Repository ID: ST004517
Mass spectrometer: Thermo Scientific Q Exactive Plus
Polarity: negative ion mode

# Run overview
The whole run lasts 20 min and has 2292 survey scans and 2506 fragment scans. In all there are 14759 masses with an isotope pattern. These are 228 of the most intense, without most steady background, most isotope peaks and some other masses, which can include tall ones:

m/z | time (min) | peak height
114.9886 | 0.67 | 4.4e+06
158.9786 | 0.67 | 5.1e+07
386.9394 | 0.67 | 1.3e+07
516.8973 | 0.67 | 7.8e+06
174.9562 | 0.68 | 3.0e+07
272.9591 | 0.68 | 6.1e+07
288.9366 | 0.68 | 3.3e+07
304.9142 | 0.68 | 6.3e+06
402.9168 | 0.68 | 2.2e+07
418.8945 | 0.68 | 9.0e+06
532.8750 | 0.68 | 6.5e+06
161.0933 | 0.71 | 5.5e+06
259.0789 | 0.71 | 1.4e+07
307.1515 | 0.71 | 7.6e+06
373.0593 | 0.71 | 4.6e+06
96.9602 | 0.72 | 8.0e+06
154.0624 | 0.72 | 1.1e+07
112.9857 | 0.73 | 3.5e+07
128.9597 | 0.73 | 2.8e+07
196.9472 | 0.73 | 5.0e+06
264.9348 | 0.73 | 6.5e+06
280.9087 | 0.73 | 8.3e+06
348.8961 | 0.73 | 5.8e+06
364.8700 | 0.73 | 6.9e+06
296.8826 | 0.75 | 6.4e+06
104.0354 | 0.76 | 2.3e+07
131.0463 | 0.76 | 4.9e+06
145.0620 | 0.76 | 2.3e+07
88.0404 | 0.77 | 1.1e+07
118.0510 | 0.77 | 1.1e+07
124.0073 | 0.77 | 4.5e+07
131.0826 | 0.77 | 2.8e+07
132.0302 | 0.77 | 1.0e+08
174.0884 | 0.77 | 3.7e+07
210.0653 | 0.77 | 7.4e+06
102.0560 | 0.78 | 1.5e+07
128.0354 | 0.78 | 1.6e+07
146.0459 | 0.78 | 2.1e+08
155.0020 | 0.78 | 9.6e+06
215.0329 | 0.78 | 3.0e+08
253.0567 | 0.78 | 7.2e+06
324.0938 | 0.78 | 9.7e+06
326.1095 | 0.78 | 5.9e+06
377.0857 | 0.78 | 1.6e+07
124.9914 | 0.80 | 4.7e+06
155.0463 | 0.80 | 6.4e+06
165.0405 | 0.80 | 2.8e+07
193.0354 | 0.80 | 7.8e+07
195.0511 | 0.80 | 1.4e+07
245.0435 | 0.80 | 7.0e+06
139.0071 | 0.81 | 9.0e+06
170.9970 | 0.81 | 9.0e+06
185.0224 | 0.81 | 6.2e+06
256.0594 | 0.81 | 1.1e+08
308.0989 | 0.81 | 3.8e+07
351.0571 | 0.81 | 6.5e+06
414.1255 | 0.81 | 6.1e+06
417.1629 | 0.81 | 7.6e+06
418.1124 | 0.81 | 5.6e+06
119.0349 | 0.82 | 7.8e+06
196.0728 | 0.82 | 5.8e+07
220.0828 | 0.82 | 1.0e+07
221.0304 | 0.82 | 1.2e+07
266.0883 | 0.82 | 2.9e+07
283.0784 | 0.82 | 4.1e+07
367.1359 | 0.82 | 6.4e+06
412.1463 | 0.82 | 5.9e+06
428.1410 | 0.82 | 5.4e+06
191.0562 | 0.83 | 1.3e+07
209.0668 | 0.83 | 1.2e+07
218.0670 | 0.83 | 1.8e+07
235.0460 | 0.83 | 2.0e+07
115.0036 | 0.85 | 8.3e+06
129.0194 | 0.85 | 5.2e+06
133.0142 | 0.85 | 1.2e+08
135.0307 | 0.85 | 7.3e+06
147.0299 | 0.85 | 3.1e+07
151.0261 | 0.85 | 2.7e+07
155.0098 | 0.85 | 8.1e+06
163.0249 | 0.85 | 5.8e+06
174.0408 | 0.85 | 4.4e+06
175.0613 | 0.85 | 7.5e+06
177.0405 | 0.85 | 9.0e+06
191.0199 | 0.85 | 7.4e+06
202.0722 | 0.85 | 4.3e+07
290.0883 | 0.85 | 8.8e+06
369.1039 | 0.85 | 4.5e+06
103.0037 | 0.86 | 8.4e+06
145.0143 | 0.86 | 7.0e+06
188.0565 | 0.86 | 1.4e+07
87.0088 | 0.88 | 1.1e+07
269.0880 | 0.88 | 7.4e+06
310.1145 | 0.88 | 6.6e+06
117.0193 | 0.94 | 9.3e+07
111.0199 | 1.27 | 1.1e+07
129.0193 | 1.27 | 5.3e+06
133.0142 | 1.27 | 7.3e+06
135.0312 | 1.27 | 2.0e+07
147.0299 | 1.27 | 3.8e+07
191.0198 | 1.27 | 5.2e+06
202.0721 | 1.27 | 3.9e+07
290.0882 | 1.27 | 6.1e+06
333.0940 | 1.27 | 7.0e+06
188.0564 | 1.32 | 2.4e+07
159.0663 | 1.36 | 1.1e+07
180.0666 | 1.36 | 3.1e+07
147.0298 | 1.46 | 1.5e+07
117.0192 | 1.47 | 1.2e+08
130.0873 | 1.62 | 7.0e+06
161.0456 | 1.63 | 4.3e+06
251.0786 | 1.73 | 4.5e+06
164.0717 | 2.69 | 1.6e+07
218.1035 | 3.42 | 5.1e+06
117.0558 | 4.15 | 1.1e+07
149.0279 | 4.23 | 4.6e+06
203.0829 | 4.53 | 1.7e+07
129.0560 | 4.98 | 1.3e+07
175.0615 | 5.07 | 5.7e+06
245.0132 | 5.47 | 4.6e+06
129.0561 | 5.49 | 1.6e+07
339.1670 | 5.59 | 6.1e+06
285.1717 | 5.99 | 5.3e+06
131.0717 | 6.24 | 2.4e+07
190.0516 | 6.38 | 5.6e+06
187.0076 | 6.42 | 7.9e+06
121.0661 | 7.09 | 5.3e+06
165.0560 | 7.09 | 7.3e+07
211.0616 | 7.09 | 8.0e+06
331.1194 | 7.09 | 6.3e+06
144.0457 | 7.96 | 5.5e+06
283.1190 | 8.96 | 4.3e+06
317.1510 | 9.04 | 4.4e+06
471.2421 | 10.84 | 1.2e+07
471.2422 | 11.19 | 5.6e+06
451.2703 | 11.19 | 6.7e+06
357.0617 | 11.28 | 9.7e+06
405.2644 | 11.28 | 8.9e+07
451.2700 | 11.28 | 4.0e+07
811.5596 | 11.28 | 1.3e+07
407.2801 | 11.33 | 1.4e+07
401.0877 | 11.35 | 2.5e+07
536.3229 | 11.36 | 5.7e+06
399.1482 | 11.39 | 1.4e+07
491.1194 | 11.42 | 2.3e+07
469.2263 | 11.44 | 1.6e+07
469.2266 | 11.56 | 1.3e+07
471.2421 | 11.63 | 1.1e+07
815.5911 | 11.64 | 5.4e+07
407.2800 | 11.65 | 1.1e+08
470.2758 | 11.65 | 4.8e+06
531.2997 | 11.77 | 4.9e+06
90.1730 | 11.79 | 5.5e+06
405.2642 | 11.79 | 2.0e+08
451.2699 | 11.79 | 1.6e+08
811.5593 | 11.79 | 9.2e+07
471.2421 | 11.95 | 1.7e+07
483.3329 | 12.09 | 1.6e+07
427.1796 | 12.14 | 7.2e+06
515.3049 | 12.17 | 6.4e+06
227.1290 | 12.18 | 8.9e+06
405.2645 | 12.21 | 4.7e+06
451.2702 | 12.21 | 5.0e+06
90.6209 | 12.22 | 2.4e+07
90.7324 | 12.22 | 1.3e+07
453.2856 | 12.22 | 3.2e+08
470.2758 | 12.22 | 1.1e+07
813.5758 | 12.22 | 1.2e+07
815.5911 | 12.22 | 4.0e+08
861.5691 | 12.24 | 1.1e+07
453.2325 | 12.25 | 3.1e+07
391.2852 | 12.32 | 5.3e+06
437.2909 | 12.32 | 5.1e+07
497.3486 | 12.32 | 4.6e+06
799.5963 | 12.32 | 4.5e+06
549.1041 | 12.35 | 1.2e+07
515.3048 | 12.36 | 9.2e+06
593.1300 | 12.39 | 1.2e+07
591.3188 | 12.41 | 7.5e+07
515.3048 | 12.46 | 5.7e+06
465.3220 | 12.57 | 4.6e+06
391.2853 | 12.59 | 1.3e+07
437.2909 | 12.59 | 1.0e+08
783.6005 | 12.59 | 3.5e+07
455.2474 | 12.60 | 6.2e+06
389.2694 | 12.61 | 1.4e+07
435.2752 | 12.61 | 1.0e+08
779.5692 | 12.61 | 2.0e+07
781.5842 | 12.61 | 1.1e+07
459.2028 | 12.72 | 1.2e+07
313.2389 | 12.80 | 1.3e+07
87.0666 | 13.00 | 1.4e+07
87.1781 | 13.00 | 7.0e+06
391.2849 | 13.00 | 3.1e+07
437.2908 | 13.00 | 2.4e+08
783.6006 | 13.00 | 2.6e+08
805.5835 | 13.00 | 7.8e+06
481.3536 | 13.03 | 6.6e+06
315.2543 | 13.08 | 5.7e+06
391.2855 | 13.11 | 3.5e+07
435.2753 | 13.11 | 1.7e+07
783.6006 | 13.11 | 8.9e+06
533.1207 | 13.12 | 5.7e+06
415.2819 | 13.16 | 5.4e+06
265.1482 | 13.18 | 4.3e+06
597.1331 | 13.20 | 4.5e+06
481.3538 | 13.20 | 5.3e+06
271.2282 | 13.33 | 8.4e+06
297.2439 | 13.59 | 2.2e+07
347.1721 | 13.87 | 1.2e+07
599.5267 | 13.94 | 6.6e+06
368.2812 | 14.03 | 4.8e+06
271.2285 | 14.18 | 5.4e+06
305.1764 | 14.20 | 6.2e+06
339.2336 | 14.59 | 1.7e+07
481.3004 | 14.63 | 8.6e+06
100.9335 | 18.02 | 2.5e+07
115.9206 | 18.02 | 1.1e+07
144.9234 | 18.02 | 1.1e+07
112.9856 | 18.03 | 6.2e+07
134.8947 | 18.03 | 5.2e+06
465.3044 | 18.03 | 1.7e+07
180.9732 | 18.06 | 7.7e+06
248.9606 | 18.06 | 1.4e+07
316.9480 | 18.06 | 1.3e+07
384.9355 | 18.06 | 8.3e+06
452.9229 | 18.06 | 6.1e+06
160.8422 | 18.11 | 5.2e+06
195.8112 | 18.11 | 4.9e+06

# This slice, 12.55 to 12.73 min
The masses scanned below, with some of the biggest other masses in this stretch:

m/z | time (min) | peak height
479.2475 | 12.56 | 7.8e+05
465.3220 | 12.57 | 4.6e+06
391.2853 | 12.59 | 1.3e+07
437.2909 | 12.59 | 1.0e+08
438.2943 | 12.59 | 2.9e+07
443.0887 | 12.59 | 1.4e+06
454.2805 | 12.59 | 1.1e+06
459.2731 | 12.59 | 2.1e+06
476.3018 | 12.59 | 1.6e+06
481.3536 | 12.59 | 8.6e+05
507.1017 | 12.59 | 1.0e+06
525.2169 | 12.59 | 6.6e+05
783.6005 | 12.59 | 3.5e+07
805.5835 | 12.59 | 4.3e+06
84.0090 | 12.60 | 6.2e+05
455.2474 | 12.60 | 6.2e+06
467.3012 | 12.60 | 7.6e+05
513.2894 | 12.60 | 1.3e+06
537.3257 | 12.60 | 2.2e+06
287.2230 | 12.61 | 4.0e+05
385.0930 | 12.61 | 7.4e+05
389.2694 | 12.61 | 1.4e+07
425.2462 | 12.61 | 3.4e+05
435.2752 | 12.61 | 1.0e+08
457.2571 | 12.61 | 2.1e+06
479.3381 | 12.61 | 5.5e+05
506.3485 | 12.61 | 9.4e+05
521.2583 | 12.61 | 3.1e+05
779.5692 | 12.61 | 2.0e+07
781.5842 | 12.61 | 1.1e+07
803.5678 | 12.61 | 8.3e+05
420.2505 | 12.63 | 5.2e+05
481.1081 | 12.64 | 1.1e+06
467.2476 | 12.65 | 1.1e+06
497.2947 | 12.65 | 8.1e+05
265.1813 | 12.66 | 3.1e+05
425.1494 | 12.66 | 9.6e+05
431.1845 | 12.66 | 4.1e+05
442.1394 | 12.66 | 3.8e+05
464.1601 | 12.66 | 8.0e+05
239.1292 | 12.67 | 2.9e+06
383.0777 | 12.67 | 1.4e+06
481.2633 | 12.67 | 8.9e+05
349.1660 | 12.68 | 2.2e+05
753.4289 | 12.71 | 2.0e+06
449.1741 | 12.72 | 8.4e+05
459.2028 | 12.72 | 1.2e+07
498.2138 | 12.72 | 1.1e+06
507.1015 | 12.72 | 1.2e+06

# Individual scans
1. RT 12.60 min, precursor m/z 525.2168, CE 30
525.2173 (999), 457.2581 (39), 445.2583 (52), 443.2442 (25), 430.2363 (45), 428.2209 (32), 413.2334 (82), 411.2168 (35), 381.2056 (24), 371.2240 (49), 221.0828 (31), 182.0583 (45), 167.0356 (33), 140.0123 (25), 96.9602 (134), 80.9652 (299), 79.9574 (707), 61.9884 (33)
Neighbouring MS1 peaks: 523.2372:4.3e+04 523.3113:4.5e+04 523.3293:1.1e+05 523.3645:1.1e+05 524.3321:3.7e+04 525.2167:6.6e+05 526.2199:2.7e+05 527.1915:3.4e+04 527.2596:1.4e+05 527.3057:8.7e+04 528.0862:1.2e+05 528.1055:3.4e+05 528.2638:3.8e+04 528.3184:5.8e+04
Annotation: Tentative formulas, best first: C26H37O9S-, score 0.57. Assuming C26H37O9S-: fragment formulas: 445.2583 C26H37O6-, 413.2334 C25H33O5-, 411.2168 C25H31O5-, 371.2240 C23H31O4-, 221.0828 C12H13O4-, 167.0356 C8H7O4-, 96.9602 HO4S-, 80.9652 HO3S-.

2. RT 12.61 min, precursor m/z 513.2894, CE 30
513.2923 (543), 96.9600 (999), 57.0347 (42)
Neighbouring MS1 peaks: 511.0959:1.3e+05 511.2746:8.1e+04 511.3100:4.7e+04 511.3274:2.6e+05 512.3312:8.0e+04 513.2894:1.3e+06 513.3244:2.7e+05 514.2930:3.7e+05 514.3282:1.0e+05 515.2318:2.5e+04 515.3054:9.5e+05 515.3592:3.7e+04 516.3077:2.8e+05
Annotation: Tentative formulas, best first: C27H45O7S-, score 0.24.

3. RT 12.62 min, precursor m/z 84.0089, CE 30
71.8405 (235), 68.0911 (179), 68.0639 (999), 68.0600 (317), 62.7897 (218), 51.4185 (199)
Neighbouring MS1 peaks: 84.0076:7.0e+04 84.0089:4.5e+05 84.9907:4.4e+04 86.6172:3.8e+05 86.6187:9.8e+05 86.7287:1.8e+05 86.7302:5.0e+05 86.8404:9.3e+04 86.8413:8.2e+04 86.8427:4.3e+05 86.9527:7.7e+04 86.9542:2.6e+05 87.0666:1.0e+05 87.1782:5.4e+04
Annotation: Ion formula probably C3H2NO2-. This scan alone may not settle the call. Some main peaks are unassigned, so the spectrum may be mixed.

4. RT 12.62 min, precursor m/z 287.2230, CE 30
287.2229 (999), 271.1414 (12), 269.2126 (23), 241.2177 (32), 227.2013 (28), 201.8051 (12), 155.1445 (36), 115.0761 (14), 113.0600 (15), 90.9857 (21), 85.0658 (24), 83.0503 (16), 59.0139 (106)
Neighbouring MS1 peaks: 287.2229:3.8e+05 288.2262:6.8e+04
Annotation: Ion formula C16H31O4-; adduct and structure open. (p = 1.00). Class: Fatty Acyls.
Annotated peaks: 287.2229 = precursor; 269.2126 = C16H29O3-; 241.2177 = C15H29O2-; 227.2013 = C14H27O2-; 155.1445 = C10H19O-; 115.0761 = C6H11O2-; 113.0600 = C6H9O2-; 85.0658 = C5H9O-; 83.0503 = C5H7O-; 59.0139 = C2H3O2-

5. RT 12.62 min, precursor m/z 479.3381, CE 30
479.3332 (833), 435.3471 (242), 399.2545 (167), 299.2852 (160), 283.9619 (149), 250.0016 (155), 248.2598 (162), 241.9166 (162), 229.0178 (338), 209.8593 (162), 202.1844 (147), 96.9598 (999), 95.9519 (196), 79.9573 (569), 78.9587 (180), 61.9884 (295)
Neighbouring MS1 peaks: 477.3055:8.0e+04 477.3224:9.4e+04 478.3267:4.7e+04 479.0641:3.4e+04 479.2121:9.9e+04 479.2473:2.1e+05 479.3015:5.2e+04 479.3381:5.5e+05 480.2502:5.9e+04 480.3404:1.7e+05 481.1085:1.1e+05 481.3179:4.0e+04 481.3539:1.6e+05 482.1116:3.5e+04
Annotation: Ion formula probably C28H47O6-. This scan alone may not settle the call.

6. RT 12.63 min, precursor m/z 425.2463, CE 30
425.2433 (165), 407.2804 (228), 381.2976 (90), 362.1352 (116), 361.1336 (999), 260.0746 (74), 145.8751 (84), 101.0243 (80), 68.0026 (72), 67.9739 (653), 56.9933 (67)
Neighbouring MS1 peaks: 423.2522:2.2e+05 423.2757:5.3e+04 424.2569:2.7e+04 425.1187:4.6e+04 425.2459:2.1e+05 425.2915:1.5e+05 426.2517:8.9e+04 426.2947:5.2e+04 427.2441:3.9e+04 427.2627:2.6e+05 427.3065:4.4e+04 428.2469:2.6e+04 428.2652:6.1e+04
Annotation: Ion formula probably C24H38ClO4-. Another ion of the same compound would help confirm this.

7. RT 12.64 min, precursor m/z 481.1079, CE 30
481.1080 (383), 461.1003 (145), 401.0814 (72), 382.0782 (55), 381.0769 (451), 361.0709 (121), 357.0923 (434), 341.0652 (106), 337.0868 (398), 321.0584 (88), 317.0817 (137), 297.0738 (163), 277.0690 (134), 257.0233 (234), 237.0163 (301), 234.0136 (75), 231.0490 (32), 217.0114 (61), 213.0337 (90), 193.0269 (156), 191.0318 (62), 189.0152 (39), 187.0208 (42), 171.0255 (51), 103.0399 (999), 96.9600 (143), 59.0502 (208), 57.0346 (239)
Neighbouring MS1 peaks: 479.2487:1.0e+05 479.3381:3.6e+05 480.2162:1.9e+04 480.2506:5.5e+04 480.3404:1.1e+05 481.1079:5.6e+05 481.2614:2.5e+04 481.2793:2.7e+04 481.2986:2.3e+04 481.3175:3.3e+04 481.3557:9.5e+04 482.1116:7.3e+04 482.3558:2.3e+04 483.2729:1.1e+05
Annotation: Precursor loses HF to 461.1003. Tentative formulas, best first: C24H21N2O7S-, score 0.14.

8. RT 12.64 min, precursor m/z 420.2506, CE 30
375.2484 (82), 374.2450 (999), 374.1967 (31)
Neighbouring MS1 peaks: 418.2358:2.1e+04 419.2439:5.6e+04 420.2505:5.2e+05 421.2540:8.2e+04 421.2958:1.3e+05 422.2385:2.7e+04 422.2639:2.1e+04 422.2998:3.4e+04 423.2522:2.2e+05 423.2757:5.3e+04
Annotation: Ion formula probably C22H34N3O5-. (p = 0.66).
Annotated peaks: 374.2450 = C21H32N3O3-

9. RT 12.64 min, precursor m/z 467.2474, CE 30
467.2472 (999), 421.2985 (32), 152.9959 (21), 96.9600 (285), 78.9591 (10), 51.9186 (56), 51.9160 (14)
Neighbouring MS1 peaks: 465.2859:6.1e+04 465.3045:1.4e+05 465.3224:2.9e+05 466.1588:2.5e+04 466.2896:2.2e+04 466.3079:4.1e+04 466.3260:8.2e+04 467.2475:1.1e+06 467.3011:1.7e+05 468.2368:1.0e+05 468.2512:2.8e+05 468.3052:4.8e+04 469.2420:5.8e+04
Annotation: Likely formula C25H40O6S ([M-H]-, ion C25H39O6S-). (p = 0.84).
Structure candidates for C25H40O6S [M-H]-, most likely first: halisulfate 9, CC1CCC2C(=CCCC2(C)C)C1(C)CCC(CCCC1=CC(=O)OC1)COS(=O)(=O)O (43%); CC1CCC2C(=CCCC2(C)C)C1(C)CCC(CCCC1=CCOC1=O)COS(=O)(=O)O (6%); not listed (51%)
Annotated peaks: 467.2472 = precursor; 96.9600 = HO4S-

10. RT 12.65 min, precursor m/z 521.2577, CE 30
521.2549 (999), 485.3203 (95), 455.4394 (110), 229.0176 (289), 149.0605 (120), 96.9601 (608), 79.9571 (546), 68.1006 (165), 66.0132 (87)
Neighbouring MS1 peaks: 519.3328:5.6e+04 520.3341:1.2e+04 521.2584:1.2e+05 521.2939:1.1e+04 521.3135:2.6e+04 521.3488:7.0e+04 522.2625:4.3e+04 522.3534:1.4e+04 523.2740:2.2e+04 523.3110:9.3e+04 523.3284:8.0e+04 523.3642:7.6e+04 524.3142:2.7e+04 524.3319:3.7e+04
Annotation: Tentative formulas, best first: C28H41O7S-, score 0.44.

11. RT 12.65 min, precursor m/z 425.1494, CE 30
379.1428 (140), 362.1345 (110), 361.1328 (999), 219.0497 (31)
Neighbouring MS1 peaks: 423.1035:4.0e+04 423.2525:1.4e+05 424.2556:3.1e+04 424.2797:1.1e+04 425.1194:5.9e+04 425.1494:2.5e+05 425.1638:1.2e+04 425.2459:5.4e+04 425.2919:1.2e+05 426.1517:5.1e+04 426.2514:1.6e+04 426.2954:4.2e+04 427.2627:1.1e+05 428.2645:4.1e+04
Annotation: Precursor loses CH2O2 to 379.1428, CH2O2 + H2O to 361.1328. Tentative formulas, best first: C18H25N4O6S-, score 0.11.

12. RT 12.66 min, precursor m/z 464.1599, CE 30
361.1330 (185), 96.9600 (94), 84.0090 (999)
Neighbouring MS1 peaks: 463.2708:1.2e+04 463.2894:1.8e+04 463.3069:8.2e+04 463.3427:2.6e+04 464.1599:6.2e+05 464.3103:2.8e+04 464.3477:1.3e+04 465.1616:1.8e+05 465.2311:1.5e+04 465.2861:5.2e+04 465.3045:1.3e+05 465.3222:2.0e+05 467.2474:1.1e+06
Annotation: Tentative formulas, best first: C19H30NO10S-, score 0.70. Top candidate: [M-H]- of C19H31NO10S. Assuming C19H30NO10S-: fragments: 361.1330 C16H25O7S-, 96.9600 HO4S-, 84.0090 C3H2NO2-.

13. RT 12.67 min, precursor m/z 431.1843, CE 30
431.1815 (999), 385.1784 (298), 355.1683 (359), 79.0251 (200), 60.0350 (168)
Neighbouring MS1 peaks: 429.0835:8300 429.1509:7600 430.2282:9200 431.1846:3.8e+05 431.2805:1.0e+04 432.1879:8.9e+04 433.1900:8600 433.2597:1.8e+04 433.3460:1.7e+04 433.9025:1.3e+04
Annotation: Ion formula probably C21H32ClO7-. (p = 0.54).
Annotated peaks: 431.1815 = precursor; 385.1784 = C20H30ClO5-; 355.1683 = C19H28ClO4-

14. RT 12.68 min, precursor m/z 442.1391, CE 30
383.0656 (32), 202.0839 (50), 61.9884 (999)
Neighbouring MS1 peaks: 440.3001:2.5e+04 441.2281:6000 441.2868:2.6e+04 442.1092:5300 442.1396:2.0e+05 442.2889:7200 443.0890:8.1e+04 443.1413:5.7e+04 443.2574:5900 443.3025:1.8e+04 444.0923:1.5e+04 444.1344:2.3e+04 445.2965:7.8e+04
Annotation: Ion formula probably C23H19F3N3O3-. (p = 0.51).
Annotated peaks: 202.0839 = C10H11F3N-

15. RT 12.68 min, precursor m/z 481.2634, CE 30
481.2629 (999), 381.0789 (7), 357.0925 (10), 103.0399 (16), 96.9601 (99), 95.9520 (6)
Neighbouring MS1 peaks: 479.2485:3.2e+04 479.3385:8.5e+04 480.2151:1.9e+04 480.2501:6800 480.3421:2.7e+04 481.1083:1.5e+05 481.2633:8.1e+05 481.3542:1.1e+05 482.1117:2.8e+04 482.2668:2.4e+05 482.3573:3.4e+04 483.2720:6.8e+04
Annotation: Ion formula probably C26H41O6S-. (p = 0.81).
Annotated peaks: 481.2629 = precursor; 103.0399 = C4H7O3-; 96.9601 = HO4S-

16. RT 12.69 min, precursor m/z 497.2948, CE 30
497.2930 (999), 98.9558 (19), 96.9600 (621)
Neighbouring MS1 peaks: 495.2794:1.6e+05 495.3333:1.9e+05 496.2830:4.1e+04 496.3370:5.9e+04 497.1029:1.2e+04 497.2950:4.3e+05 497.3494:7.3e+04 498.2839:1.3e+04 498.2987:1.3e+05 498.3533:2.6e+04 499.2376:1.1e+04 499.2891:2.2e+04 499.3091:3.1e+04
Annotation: Likely formula C27H46O6S ([M-H]-, ion C27H45O6S-). (p = 0.94).
Structure candidates for C27H46O6S [M-H]-, most likely first: C=C(C)CCCC(COS(=O)(=O)O)C1CCC2C3CCC4C(O)C(O)CCC4(C)C3CCC12C (14%); CC(C)C(CCC(C)C1CCC2C3C(O)C=C4CC(O)CCC4(C)C3CCC12C)OS(=O)(=O)O (in silico) (3%); not listed (83%)
Annotated peaks: 497.2930 = precursor; 96.9600 = HO4S-

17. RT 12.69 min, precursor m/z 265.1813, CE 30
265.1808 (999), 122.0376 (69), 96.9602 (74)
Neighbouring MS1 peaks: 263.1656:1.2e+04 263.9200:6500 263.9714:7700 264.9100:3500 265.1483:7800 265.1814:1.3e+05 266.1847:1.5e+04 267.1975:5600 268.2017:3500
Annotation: Ion formula C16H25O3-; adduct and structure open. This scan alone may not settle the call.

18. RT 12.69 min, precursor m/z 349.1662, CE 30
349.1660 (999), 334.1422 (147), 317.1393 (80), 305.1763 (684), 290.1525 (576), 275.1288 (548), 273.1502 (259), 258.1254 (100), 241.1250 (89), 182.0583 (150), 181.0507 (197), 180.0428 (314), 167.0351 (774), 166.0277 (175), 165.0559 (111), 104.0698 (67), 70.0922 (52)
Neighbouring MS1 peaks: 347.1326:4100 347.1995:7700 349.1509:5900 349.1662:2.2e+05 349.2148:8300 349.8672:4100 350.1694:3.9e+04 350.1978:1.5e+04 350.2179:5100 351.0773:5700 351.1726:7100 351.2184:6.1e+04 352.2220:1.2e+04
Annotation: Ion formula C19H25O6-; adduct and structure open. (p = 1.00).
Annotated peaks: 349.1660 = precursor; 334.1422 = C18H22O6-•; 317.1393 = C18H21O5-; 305.1763 = C18H25O4-; 290.1525 = C17H22O4-•; 275.1288 = C16H19O4-; 273.1502 = C17H21O3-; 258.1254 = C16H18O3-•; 182.0583 = C9H10O4-•; 181.0507 = C9H9O4-; 180.0428 = C9H8O4-•; 167.0351 = C8H7O4-; 166.0277 = C8H6O4-•; 165.0559 = C9H9O3-

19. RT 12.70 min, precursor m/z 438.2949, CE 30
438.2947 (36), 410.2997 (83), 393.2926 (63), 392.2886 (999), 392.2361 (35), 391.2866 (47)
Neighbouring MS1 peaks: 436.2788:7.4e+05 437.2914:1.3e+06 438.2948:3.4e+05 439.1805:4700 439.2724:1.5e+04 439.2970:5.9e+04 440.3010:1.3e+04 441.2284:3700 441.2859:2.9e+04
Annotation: Ion formula C25H41O6-; adduct and structure open. The selected precursor is its M+1 isotope peak.

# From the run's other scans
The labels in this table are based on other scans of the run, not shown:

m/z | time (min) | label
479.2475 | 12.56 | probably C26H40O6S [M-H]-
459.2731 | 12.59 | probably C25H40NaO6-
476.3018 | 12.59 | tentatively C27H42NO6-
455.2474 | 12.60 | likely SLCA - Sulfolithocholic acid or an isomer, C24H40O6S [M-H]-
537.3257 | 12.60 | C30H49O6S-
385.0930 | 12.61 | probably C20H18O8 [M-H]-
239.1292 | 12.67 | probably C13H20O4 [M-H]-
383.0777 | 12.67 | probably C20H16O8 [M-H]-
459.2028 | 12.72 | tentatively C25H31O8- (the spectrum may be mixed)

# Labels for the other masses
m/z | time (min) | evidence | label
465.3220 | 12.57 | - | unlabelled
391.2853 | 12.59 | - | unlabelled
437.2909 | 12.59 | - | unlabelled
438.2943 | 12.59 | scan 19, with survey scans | probably an isotope peak of 437.2909
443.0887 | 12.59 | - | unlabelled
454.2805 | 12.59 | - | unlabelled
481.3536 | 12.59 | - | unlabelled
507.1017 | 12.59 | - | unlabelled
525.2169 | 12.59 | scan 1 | unlabelled
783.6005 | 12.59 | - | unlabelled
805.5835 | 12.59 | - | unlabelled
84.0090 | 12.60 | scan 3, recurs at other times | tentatively C3H2NO2- (the spectrum may be mixed) (perhaps background, or a peak's tail)
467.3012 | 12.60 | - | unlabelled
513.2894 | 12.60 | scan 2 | unlabelled
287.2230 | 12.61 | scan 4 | C16H31O4-
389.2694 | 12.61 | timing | probably [M-H]- of the molecule that gives 425.2462 (tentatively C24H38O4)
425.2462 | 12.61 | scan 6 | tentatively C24H38ClO4-, which with 389.2694, 435.2752 and 457.2571 fits [M+Cl]- of C24H38O4
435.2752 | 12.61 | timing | probably [M+HCOO]- of the molecule that gives 425.2462 (tentatively C24H38O4)
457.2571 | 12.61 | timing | probably [M-H+HCOONa]- of the molecule that gives 425.2462 (tentatively C24H38O4)
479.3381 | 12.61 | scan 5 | tentatively C28H47O6-
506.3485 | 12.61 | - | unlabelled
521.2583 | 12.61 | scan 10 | unlabelled
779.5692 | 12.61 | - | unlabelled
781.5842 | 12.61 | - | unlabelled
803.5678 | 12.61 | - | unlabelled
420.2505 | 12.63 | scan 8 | tentatively C22H34N3O5-
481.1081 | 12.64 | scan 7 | unlabelled
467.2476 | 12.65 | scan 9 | probably C25H40O6S [M-H]-
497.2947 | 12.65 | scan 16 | probably C27H46O6S [M-H]-
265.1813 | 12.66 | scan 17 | probably C16H25O3-
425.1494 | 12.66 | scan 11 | unlabelled
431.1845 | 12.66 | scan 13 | tentatively C21H32ClO7-
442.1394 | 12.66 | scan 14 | tentatively C23H19F3N3O3-
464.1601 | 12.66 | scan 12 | unlabelled
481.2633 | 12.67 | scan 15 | tentatively C26H41O6S-
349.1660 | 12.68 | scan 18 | C19H25O6-
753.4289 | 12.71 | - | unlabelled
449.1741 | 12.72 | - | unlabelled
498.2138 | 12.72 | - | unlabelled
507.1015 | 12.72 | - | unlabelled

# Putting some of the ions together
- At 12.61 min, 4 masses probably come from one molecule, C24H38O4: 425.2462 [M+Cl]-, 389.2694 [M-H]-, 435.2752 [M+HCOO]- and 457.2571 [M-H+HCOONa]-.